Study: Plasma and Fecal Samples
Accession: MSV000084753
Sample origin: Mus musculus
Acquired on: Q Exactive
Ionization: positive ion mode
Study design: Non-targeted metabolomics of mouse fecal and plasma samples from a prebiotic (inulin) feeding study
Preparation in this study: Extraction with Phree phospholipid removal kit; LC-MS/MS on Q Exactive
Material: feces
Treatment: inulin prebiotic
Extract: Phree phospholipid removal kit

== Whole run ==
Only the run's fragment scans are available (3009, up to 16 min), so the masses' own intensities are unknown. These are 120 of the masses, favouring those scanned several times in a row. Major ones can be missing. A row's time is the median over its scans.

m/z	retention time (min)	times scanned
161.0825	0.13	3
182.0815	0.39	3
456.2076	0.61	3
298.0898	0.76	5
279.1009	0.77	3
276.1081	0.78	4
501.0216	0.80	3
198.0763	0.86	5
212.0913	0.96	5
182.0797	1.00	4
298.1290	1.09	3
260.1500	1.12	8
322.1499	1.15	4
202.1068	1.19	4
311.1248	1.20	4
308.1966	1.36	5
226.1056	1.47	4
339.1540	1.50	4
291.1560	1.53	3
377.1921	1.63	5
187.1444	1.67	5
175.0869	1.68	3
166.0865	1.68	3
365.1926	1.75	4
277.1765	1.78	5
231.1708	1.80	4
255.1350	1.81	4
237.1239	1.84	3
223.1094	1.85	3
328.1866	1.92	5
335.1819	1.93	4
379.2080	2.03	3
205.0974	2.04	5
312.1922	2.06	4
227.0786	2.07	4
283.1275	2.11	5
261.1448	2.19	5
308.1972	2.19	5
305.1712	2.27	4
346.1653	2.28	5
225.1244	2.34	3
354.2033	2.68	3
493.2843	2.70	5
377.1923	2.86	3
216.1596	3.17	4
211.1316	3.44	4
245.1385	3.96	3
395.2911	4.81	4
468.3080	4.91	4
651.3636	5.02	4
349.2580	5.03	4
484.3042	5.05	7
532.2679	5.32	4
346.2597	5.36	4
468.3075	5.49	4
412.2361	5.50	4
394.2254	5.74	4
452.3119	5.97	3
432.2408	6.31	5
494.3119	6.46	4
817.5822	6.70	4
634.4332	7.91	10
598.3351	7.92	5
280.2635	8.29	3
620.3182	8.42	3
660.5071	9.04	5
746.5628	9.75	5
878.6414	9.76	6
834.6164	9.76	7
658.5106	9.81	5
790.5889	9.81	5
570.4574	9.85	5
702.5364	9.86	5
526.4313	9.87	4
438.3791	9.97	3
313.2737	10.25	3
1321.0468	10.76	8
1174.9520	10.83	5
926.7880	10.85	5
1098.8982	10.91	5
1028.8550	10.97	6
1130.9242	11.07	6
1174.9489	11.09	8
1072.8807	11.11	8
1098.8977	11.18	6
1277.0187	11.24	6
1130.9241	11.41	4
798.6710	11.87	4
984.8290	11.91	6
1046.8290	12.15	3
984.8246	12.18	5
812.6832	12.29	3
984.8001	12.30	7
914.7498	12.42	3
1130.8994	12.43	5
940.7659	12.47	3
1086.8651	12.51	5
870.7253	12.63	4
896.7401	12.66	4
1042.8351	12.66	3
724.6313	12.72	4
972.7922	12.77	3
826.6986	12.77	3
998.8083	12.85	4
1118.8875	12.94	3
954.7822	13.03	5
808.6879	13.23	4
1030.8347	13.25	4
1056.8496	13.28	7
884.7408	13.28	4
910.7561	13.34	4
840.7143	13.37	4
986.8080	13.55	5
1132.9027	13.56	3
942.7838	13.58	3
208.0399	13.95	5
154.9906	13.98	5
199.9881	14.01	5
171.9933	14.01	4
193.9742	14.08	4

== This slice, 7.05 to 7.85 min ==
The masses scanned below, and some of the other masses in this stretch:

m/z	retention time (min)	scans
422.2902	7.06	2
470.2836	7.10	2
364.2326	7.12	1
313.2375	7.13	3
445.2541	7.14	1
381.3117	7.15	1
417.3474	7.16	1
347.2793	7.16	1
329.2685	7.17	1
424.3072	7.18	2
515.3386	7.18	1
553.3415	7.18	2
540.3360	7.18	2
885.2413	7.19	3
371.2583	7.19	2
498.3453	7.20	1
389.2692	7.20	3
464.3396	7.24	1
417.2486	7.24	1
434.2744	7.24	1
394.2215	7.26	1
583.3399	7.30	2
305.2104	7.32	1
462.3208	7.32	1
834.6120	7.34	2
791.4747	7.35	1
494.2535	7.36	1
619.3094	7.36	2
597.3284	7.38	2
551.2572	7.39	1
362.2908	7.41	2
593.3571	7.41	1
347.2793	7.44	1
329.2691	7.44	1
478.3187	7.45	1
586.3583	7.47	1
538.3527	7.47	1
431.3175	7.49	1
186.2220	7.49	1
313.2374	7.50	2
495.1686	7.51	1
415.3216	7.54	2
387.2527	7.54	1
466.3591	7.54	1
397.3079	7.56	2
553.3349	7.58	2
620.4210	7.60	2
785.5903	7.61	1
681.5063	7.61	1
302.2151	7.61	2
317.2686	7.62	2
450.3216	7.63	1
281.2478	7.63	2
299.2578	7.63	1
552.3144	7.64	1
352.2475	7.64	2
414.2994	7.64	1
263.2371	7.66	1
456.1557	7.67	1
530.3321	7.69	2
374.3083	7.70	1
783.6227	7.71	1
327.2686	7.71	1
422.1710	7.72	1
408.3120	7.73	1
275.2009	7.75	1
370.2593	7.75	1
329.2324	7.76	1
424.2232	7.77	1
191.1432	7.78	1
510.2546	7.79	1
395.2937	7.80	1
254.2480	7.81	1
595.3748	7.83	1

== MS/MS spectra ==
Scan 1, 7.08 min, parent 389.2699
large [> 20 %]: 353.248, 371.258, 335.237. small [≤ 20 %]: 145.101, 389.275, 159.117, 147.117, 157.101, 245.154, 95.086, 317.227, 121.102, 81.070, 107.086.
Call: Composition C24H37O4+; not identified further. Confidence 1.00. Likely class: Steroids and steroid derivatives.
Peak formulas, by exact mass: 81.070 = C6H9+; 95.086 = C7H11+; 107.086 = C8H11+; 121.102 = C9H13+; 145.101 = C11H13+; 147.117 = C11H15+; 157.101 = C12H13+; 159.117 = C12H15+; 245.154 = C16H21O2+ (loss of C8H16O2); 317.227 = C24H29+; 335.237 = C24H31O+ (loss of 3 H2O); 353.248 = C24H33O2+ (loss of 2 H2O); 371.258 = C24H35O3+ (loss of H2O)

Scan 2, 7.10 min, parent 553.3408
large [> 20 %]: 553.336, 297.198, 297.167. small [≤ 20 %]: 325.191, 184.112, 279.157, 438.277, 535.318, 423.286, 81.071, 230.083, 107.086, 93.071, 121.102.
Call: Low-mass fragments fit 121.102 C9H13+, 107.086 C8H11+, 93.071 C7H9+, 81.071 C6H9+.

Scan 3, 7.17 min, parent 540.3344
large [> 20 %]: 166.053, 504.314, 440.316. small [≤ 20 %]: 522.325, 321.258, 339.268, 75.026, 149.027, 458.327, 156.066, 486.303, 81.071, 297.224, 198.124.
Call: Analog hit: Met-HDCA | CSCCC(NC(=O)CCC(C)C1CCC2C3CC(O)C4CC(O)CCC4(C)C3CCC12C)C(=O)O | [M+H]+ | delta +15.9949 | +O. Ion C29H50NO6S+, neutral C29H49NO6S. Suggests an extra oxygen (hydroxylated or oxidized form). Treat the relationship as a lead only.
Peak formulas, by exact mass: 81.071 = C6H9+; 149.027 = C5H9O3S+; 166.053 = C5H12NO3S+; 339.268 = C24H35O+; 440.316 = C28H42NO3+; 504.314 = C29H46NO4S+ (loss of 2 H2O); 522.325 = C29H48NO5S+ (loss of H2O)

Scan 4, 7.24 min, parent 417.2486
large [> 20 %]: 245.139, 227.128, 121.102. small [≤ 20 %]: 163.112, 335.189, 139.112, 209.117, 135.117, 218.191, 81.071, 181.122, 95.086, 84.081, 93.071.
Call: Likely formula C21H36O8 ([M+H]+, ion C21H37O8+). Confidence 0.89.
Peak formulas, by exact mass: 81.071 = C6H9+; 93.071 = C7H9+; 95.086 = C7H11+; 121.102 = C9H13+; 135.117 = C10H15+; 139.112 = C9H15O+; 163.112 = C11H15O+; 181.122 = C11H17O2+; 209.117 = C12H17O3+; 227.128 = C12H19O4+ (loss of C9H18O4); 245.139 = C12H21O5+ (loss of C9H16O3)
Ranked candidates for C21H36O8 [M+H]+: 0.13 4-O-Methylbotcinolide, CCCCC(O)C=CC(=O)OC1C(C)OC(=O)C(C)C(O)C(C)(OC)C(O)C1C; 0.07 CCCCC(O)C=CC(=O)OC1C(C)OC(C)(C(O)C(C)C(=O)OC)C(O)C1C; 0.04 CCCCCC(O)C=CC(=O)OC1C(C)OC(C)(C(O)C(C)C(=O)O)C(O)C1C (in silico); 0.76 not listed

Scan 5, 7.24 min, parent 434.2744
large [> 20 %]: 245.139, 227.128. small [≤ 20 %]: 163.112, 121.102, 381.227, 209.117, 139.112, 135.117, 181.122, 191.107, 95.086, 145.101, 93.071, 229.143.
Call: Elutes with scan 4, and the two masses fit one molecule, C21H36O8, as [M+H]+ there and [M+NH4]+ here. So this ion is probably C21H40NO8+.
Peak formulas, by exact mass: 121.102 = C9H13+; 135.117 = C10H15+; 139.112 = C9H15O+; 163.112 = C11H15O+; 181.122 = C11H17O2+; 209.117 = C12H17O3+; 227.128 = C12H19O4+; 245.139 = C12H21O5+ (loss of C9H19NO3); 381.227 = C21H33O6+ (loss of 2 H2O + NH3)

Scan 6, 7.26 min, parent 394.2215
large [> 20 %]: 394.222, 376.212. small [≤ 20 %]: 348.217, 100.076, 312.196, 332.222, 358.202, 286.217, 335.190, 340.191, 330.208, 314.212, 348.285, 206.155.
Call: Best formula C21H31NO6 as [M+H]+; not identified further.
Peak formulas, by exact mass: 100.076 = C5H10NO+; 206.155 = C13H20NO+ (loss of C8H12O5); 286.217 = C19H28NO+ (loss of C2H4O5); 312.196 = C20H26NO2+; 314.212 = C20H28NO2+ (loss of CH4O4); 330.208 = C20H28NO3+ (loss of CH2O2 + H2O); 332.222 = C20H30NO3+ (loss of CH2O3); 340.191 = C21H26NO3+ (loss of 3 H2O); 348.217 = C20H30NO4+ (loss of CH2O2); 358.202 = C21H28NO4+ (loss of 2 H2O); 376.212 = C21H30NO5+ (loss of H2O); 394.222 = C21H32NO6+ (precursor)

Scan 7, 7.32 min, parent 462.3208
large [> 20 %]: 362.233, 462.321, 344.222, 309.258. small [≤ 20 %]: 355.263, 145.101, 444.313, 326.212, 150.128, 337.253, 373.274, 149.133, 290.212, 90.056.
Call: Composition C27H44NO5+; not identified further. Confidence 1.00. Likely class: Steroids and steroid derivatives.
Peak formulas, by exact mass: 145.101 = C11H13+; 149.133 = C11H17+; 150.128 = C10H16N+; 309.258 = C23H33+ (loss of C4H11NO5); 337.253 = C24H33O+; 344.222 = C21H30NO3+ (loss of C6H14O2); 355.263 = C24H35O2+ (loss of C3H9NO3); 362.233 = C21H32NO4+ (loss of C6H12O); 373.274 = C24H37O3+ (loss of C3H7NO2); 444.313 = C27H42NO4+ (loss of H2O); 462.321 = C27H44NO5+ (precursor)

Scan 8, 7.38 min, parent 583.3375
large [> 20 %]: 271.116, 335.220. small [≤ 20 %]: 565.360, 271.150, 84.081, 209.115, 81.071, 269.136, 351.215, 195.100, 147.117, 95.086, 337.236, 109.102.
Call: Low-mass fragments fit 147.117 C11H15+, 109.102 C8H13+, 95.086 C7H11+, 84.081 C5H10N+, 81.071 C6H9+.

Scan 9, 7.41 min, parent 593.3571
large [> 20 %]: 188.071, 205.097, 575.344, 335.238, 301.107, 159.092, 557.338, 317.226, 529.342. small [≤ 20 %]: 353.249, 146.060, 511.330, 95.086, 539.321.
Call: Likely formula C35H48N2O6 ([M+H]+, ion C35H49N2O6+). Confidence 0.92. Likely class: Steroids and steroid derivatives.
Peak formulas, by exact mass: 95.086 = C7H11+; 146.060 = C9H8NO+; 159.092 = C10H11N2+; 188.071 = C11H10NO2+; 205.097 = C11H13N2O2+; 301.107 = C17H17O5+; 317.226 = C24H29+; 335.238 = C24H31O+; 353.249 = C24H33O2+; 511.330 = C31H45NO5+•; 529.342 = C34H45N2O3+ (loss of CH2O2 + H2O); 557.338 = C35H45N2O4+ (loss of 2 H2O)
Ranked candidates for C35H48N2O6 [M+H]+: 0.10 CC(CCC(=O)NC(Cc1c[nH]c2ccccc12)C(=O)O)C1CCC2C3C(=O)CC4CC(O)CCC4(C)C3CC(O)C12C (in silico); 0.03 CC(CCC(=O)NC(Cc1c[nH]c2ccccc12)C(=O)O)C1CCC2C3C(=O)C(O)C4CC(O)CCC4(C)C3CCC12C (in silico); 0.87 not listed

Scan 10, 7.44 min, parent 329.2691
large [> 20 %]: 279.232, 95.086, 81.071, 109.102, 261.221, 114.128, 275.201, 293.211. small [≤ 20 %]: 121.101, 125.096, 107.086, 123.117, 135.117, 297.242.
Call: Likely formula C19H36O4 ([M+H]+, ion C19H37O4+). Confidence 0.83.
Peak formulas, by exact mass: 81.071 = C6H9+; 95.086 = C7H11+; 107.086 = C8H11+; 109.102 = C8H13+; 121.101 = C9H13+; 123.117 = C9H15+; 125.096 = C8H13O+; 135.117 = C10H15+; 261.221 = C18H29O+; 279.232 = C18H31O2+; 297.242 = C18H33O3+ (loss of CH4O)

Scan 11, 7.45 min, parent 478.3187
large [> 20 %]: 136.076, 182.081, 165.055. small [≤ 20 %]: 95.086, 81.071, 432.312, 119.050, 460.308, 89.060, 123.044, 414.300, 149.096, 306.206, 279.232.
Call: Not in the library, but it fragments like FA 14:1 amide of tyrosine offset by +88.0524 = +C4H8O2. Formula C27H43NO6, [M+H]+. The link is tentative.
Peak formulas, by exact mass: 81.071 = C6H9+; 95.086 = C7H11+; 119.050 = C8H7O+; 123.044 = C7H7O2+; 136.076 = C8H10NO+; 165.055 = C9H9O3+; 182.081 = C9H12NO3+; 279.232 = C18H31O2+ (loss of C9H13NO4); 432.312 = C26H42NO4+ (loss of CH2O2)

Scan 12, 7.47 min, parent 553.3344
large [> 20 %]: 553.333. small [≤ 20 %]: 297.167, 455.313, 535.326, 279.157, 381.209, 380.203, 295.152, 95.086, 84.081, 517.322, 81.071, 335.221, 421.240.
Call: Losses from the precursor: H2O to 535.326. Low-mass fragments fit 95.086 C7H11+, 84.081 C5H10N+, 81.071 C6H9+.

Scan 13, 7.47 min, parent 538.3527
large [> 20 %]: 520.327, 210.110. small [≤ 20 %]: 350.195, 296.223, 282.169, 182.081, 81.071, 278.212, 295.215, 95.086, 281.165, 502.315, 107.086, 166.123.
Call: Ion formula probably C33H48NO5+. Another ion of the same compound would help confirm this.

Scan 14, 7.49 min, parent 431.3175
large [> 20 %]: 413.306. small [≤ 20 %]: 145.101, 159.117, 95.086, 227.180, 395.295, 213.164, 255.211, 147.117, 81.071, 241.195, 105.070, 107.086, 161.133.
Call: Composition C27H43O4+; not identified further. Confidence 1.00. Likely class: Steroids and steroid derivatives.
Peak formulas, by exact mass: 81.071 = C6H9+; 95.086 = C7H11+; 105.070 = C8H9+; 107.086 = C8H11+; 145.101 = C11H13+; 147.117 = C11H15+; 159.117 = C12H15+; 161.133 = C12H17+; 213.164 = C16H21+; 227.180 = C17H23+; 241.195 = C18H25+ (loss of C9H18O4); 255.211 = C19H27+ (loss of C8H16O4); 395.295 = C27H39O2+ (loss of 2 H2O); 413.306 = C27H41O3+ (loss of H2O)

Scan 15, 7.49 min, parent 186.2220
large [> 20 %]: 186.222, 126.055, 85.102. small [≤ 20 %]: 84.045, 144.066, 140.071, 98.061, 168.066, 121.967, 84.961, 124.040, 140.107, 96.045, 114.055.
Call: Composition C12H28N+; not identified further.

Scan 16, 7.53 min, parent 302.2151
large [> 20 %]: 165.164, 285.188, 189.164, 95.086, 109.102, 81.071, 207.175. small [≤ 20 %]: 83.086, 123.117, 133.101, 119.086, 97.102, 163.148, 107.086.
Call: Composition C16H32NO2S+; not identified further. Confidence 0.97.
Peak formulas, by exact mass: 81.071 = C6H9+; 83.086 = C6H11+; 95.086 = C7H11+; 97.102 = C7H13+; 107.086 = C8H11+; 109.102 = C8H13+ (loss of C8H19NO2S); 119.086 = C9H11+; 123.117 = C9H15+ (loss of C7H17NO2S); 133.101 = C10H13+; 163.148 = C12H19+; 165.164 = C12H21+ (loss of C4H11NO2S); 189.164 = C14H21+; 207.175 = C14H23O+; 285.188 = C16H29O2S+ (loss of NH3)

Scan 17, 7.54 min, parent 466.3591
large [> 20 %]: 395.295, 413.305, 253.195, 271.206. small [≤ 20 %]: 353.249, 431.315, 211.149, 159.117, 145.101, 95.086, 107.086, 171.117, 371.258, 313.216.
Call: Low-mass fragments fit 171.117 C13H15+, 159.117 C12H15+, 145.101 C11H13+, 107.086 C8H11+, 95.086 C7H11+.

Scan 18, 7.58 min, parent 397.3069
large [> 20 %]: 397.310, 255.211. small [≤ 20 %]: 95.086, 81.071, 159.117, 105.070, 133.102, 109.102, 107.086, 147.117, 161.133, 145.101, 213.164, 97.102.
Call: The ion is best explained as C25H42NaO2+.
Peak formulas, by exact mass: 81.071 = C6H9+; 95.086 = C7H11+; 97.102 = C7H13+; 105.070 = C8H9+; 107.086 = C8H11+; 109.102 = C8H13+; 133.102 = C10H13+; 145.101 = C11H13+; 147.117 = C11H15+; 159.117 = C12H15+; 161.133 = C12H17+; 213.164 = C16H21+; 255.211 = C19H27+; 397.310 = C25H42NaO2+ (precursor)

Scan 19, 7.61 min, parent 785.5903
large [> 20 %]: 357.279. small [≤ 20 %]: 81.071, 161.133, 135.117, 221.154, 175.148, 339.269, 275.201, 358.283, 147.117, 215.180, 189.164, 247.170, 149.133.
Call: Composition C48H81O8+; not identified further. Confidence 1.00.
Peak formulas, by exact mass: 81.071 = C6H9+; 135.117 = C10H15+; 147.117 = C11H15+; 149.133 = C11H17+; 161.133 = C12H17+; 175.148 = C13H19+; 189.164 = C14H21+; 215.180 = C16H23+; 221.154 = C14H21O2+; 247.170 = C16H23O2+; 275.201 = C18H27O2+; 339.269 = C24H35O+; 357.279 = C24H37O2+

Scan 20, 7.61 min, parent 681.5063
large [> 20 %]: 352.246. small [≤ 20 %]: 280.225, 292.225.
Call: Ion formula probably C36H70N2NaO8+. Another ion of the same compound would help confirm this. Confidence 0.71.
Peak formulas, by exact mass: 280.225 = C15H31NNaO2+; 292.225 = C16H31NNaO2+; 352.246 = C18H35NNaO4+

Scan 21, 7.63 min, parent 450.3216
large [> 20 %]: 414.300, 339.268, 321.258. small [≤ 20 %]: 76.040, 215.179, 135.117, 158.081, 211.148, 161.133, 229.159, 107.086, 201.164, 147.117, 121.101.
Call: Glycoursodeoxycholic acid, CC(CCC(=O)NCC(=O)O)C1CCC2C3C(O)CC4CC(O)CCC4(C)C3CCC12C or a close isomer (C26H43NO5, [M+H]+). Confidence 0.98.
Peak formulas, by exact mass: 76.040 = C2H6NO2+; 107.086 = C8H11+; 121.101 = C9H13+; 135.117 = C10H15+; 147.117 = C11H15+; 158.081 = C7H12NO3+; 161.133 = C12H17+; 201.164 = C15H21+; 211.148 = C16H19+; 215.179 = C16H23+; 229.159 = C16H21O+; 321.258 = C24H33+; 339.268 = C24H35O+; 414.300 = C26H40NO3+ (loss of 2 H2O)

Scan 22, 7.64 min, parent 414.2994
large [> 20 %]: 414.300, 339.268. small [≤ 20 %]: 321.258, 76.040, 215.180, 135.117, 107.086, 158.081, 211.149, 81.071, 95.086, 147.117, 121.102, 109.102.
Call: Elutes with scan 21, and the two masses fit one molecule, C26H43NO5, as [M+H]+ there and [M+H-2H2O]+ here. The ion is then C26H40NO3+.
Peak formulas, by exact mass: 76.040 = C2H6NO2+; 81.071 = C6H9+; 95.086 = C7H11+; 107.086 = C8H11+; 109.102 = C8H13+; 121.102 = C9H13+; 135.117 = C10H15+; 147.117 = C11H15+; 158.081 = C7H12NO3+; 211.149 = C16H19+; 215.180 = C16H23+ (loss of C10H17NO3); 321.258 = C24H33+ (loss of C2H7NO3); 339.268 = C24H35O+ (loss of C2H5NO2); 414.300 = C26H40NO3+ (precursor)

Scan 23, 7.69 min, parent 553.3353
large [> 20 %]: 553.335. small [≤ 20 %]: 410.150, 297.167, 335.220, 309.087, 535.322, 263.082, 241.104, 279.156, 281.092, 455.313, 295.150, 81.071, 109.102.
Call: Ion formula probably C28H50NaO9+. Confidence 0.55.
Peak formulas, by exact mass: 81.071 = C6H9+; 109.102 = C8H13+; 241.104 = C10H18NaO5+; 279.156 = C14H24NaO4+; 297.167 = C14H26NaO5+; 335.220 = C18H32NaO4+; 553.335 = C28H50NaO9+ (precursor)

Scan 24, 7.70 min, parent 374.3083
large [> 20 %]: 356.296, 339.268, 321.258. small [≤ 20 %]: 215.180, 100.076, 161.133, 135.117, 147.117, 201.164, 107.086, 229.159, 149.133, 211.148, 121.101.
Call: Low-mass fragments fit 161.133 C12H17+, 149.133 C11H17+, 147.117 C11H15+, 135.117 C10H15+, 121.101 C9H13+, 107.086 C8H11+, 100.076 C5H10NO+.

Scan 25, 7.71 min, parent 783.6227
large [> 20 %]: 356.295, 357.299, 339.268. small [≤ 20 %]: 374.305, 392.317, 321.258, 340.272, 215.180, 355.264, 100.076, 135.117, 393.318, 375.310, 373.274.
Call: Composition C48H83N2O6+; not identified further. Confidence 0.94. Likely class: Steroids and steroid derivatives.
Peak formulas, by exact mass: 100.076 = C5H10NO+; 215.180 = C16H23+; 321.258 = C24H33+; 339.268 = C24H35O+; 355.264 = C24H35O2+; 356.295 = C24H38NO+; 374.305 = C24H40NO2+; 392.317 = C24H42NO3+
Ranked candidates for C24H41NO3 [2M+H]+: 0.17 CC(CCC(N)=O)C1CCC2C3CC(O)C4CC(O)CCC4(C)C3CCC12C (in silico); 0.14 CC(CCC(N)=O)C1CCC2C3C(O)CC4CC(O)CCC4(C)C3CCC12C; 0.69 not listed

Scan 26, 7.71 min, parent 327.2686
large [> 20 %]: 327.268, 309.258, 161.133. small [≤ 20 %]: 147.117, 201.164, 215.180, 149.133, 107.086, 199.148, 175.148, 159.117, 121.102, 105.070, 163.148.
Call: Composition C23H35O+; not identified further. Confidence 1.00. Likely class: Steroids and steroid derivatives.
Peak formulas, by exact mass: 105.070 = C8H9+; 107.086 = C8H11+; 121.102 = C9H13+; 147.117 = C11H15+ (loss of C12H20O); 149.133 = C11H17+ (loss of C12H18O); 159.117 = C12H15+ (loss of C11H20O); 161.133 = C12H17+ (loss of C11H18O); 163.148 = C12H19+ (loss of C11H16O); 175.148 = C13H19+ (loss of C10H16O); 199.148 = C15H19+ (loss of C8H16O); 201.164 = C15H21+ (loss of C8H14O); 215.180 = C16H23+ (loss of C7H12O); 309.258 = C23H33+ (loss of H2O); 327.268 = C23H35O+ (precursor)

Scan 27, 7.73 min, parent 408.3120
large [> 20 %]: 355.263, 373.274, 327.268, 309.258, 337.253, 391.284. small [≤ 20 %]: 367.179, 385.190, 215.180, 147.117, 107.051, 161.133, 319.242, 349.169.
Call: Composition C24H42NO4+; not identified further. Confidence 1.00.
Peak formulas, by exact mass: 147.117 = C11H15+; 161.133 = C12H17+; 215.180 = C16H23+ (loss of C8H19NO4); 309.258 = C23H33+; 319.242 = C24H31+; 327.268 = C23H35O+; 337.253 = C24H33O+; 355.263 = C24H35O2+ (loss of 2 H2O + NH3); 373.274 = C24H37O3+ (loss of H2O + NH3); 391.284 = C24H39O4+ (loss of NH3)

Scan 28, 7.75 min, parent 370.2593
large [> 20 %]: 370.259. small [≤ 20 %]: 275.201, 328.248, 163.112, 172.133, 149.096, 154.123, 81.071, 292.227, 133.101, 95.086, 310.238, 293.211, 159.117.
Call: Composition C20H36NO5+; not identified further. Confidence 0.99.
Peak formulas, by exact mass: 81.071 = C6H9+; 95.086 = C7H11+; 133.101 = C10H13+; 149.096 = C10H13O+; 154.123 = C9H16NO+; 159.117 = C12H15+; 163.112 = C11H15O+; 172.133 = C9H18NO2+ (loss of C11H18O3); 275.201 = C18H27O2+; 292.227 = C18H30NO2+ (loss of C2H6O3); 293.211 = C18H29O3+ (loss of C2H7NO2); 310.238 = C18H32NO3+ (loss of C2H4O2); 328.248 = C18H34NO4+ (loss of C2H2O); 370.259 = C20H36NO5+ (precursor)

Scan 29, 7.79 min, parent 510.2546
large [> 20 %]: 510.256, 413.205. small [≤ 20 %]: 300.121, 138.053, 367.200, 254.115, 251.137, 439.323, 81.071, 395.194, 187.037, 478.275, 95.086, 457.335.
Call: Likely formula C26H37N3O6 ([M+Na]+, ion C26H37N3NaO6+). Confidence 0.95.
Peak formulas, by exact mass: 81.071 = C6H9+; 95.086 = C7H11+; 138.053 = C5H9NNaO2+; 187.037 = C9H8NaO3+; 251.137 = C11H20N2NaO3+; 254.115 = C14H17NNaO2+; 367.200 = C20H28N2NaO3+ (loss of C6H9NO3); 395.194 = C21H28N2NaO4+ (loss of C5H9NO2); 413.205 = C21H30N2NaO5+ (loss of C5H7NO); 510.256 = C26H37N3NaO6+ (precursor)

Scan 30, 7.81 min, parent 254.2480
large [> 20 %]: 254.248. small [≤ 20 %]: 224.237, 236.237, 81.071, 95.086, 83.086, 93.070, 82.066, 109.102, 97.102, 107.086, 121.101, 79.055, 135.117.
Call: Composition C16H32NO+; not identified further. Confidence 0.99.
Peak formulas, by exact mass: 79.055 = C6H7+; 81.071 = C6H9+ (loss of C10H23NO); 82.066 = C5H8N+ (loss of C11H24O); 83.086 = C6H11+ (loss of C10H21NO); 93.070 = C7H9+; 95.086 = C7H11+ (loss of C9H21NO); 97.102 = C7H13+ (loss of C9H19NO); 107.086 = C8H11+; 109.102 = C8H13+ (loss of C8H19NO); 121.101 = C9H13+; 135.117 = C10H15+; 224.237 = C15H30N+ (loss of CH2O); 236.237 = C16H30N+ (loss of H2O); 254.248 = C16H32NO+ (precursor)

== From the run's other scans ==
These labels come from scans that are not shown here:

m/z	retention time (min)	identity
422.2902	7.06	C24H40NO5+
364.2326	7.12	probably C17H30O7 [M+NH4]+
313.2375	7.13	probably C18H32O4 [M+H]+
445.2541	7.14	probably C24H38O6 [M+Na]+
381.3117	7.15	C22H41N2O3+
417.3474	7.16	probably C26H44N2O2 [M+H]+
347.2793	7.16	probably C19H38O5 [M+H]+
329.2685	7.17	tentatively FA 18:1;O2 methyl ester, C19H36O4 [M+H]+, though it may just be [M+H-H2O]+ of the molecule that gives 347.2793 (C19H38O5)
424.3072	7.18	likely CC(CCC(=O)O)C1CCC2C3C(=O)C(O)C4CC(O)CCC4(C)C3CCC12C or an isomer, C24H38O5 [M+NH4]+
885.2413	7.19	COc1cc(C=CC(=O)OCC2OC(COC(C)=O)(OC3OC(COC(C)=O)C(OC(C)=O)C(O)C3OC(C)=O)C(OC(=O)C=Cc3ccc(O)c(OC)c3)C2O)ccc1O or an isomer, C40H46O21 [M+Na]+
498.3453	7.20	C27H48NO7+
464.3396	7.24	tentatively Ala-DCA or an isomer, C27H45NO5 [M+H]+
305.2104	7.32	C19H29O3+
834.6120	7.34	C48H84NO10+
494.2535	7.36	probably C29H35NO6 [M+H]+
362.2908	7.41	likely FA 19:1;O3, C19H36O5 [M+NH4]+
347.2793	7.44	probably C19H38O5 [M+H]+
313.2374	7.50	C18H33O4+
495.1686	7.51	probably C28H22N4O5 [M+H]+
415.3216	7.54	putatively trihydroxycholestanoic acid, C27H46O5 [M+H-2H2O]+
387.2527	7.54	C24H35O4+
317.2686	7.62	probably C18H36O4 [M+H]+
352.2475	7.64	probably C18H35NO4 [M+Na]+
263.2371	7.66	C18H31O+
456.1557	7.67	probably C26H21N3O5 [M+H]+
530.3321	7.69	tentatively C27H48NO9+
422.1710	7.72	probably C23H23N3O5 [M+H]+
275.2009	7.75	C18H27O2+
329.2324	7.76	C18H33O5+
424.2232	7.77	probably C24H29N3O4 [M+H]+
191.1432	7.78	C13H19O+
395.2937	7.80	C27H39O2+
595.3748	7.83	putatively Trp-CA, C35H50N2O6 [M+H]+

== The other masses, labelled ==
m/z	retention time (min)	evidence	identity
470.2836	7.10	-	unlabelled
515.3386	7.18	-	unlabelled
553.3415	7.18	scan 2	unlabelled
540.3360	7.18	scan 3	probably C29H49NO6S [M+H]+
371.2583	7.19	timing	probably [M+H-2H2O]+ of the molecule that gives 424.3072 (C24H38O5)
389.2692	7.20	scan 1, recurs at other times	C24H37O4+ (perhaps background, or a peak's tail)
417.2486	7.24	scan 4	probably C21H36O8 [M+H]+
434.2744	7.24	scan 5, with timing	probably [M+NH4]+ of the molecule that gives 417.2486 (C21H36O8)
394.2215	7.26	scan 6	probably C21H31NO6 [M+H]+
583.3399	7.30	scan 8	unlabelled
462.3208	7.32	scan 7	C27H44NO5+
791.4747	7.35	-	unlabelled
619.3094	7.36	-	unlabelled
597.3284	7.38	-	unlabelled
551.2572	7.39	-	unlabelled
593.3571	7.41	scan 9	probably C35H48N2O6 [M+H]+
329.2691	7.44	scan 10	probably C19H36O4 [M+H]+
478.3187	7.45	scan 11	probably C27H43NO6 [M+H]+
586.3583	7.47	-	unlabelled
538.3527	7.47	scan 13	tentatively C33H48NO5+
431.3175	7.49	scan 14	C27H43O4+
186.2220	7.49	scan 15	probably C12H28N+
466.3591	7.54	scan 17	unlabelled
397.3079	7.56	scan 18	C25H42NaO2+
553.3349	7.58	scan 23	tentatively C28H50NaO9+
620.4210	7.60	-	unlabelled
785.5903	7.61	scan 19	C48H81O8+
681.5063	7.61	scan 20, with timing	probably [2M+Na]+ of the molecule that gives 352.2475 (C18H35NO4)
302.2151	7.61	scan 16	C16H32NO2S+
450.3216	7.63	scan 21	Glycoursodeoxycholic acid or an isomer, C26H43NO5 [M+H]+
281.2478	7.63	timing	probably [M+H-2H2O]+ of the molecule that gives 317.2686 (C18H36O4)
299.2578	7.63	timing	probably [M+H-H2O]+ of the molecule that gives 317.2686 (C18H36O4)
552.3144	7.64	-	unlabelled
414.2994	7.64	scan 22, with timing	probably [M+H-2H2O]+ of the molecule that gives 450.3216 (Glycoursodeoxycholic acid or an isomer)
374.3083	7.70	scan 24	unlabelled
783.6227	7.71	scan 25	C48H83N2O6+
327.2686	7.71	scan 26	C23H35O+
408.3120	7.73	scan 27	C24H42NO4+
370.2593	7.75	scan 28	C20H36NO5+
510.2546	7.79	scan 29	probably C26H37N3O6 [M+Na]+
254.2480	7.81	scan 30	C16H32NO+

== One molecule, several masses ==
- At 7.18 min, 2 masses probably come from one molecule, likely CC(CCC(=O)O)C1CCC2C3C(=O)C(O)C4CC(O)CCC4(C)C3CCC12C or an isomer (C24H38O5): 424.3072 [M+NH4]+ and 371.2583 [M+H-2H2O]+.
- At 7.24 min, 2 masses probably come from one molecule, C21H36O8: 417.2486 [M+H]+ and 434.2744 [M+NH4]+.
- At 7.62 min, 3 masses probably come from one molecule, C18H36O4: 317.2686 [M+H]+, 299.2578 [M+H-H2O]+ and 281.2478 [M+H-2H2O]+.
- At 7.63 min, 2 masses probably come from one molecule, Glycoursodeoxycholic acid or an isomer (C26H43NO5): 450.3216 [M+H]+ and 414.2994 [M+H-2H2O]+.
- At 7.64 min, 2 masses probably come from one molecule, C18H35NO4: 352.2475 [M+Na]+ and 681.5063 [2M+Na]+.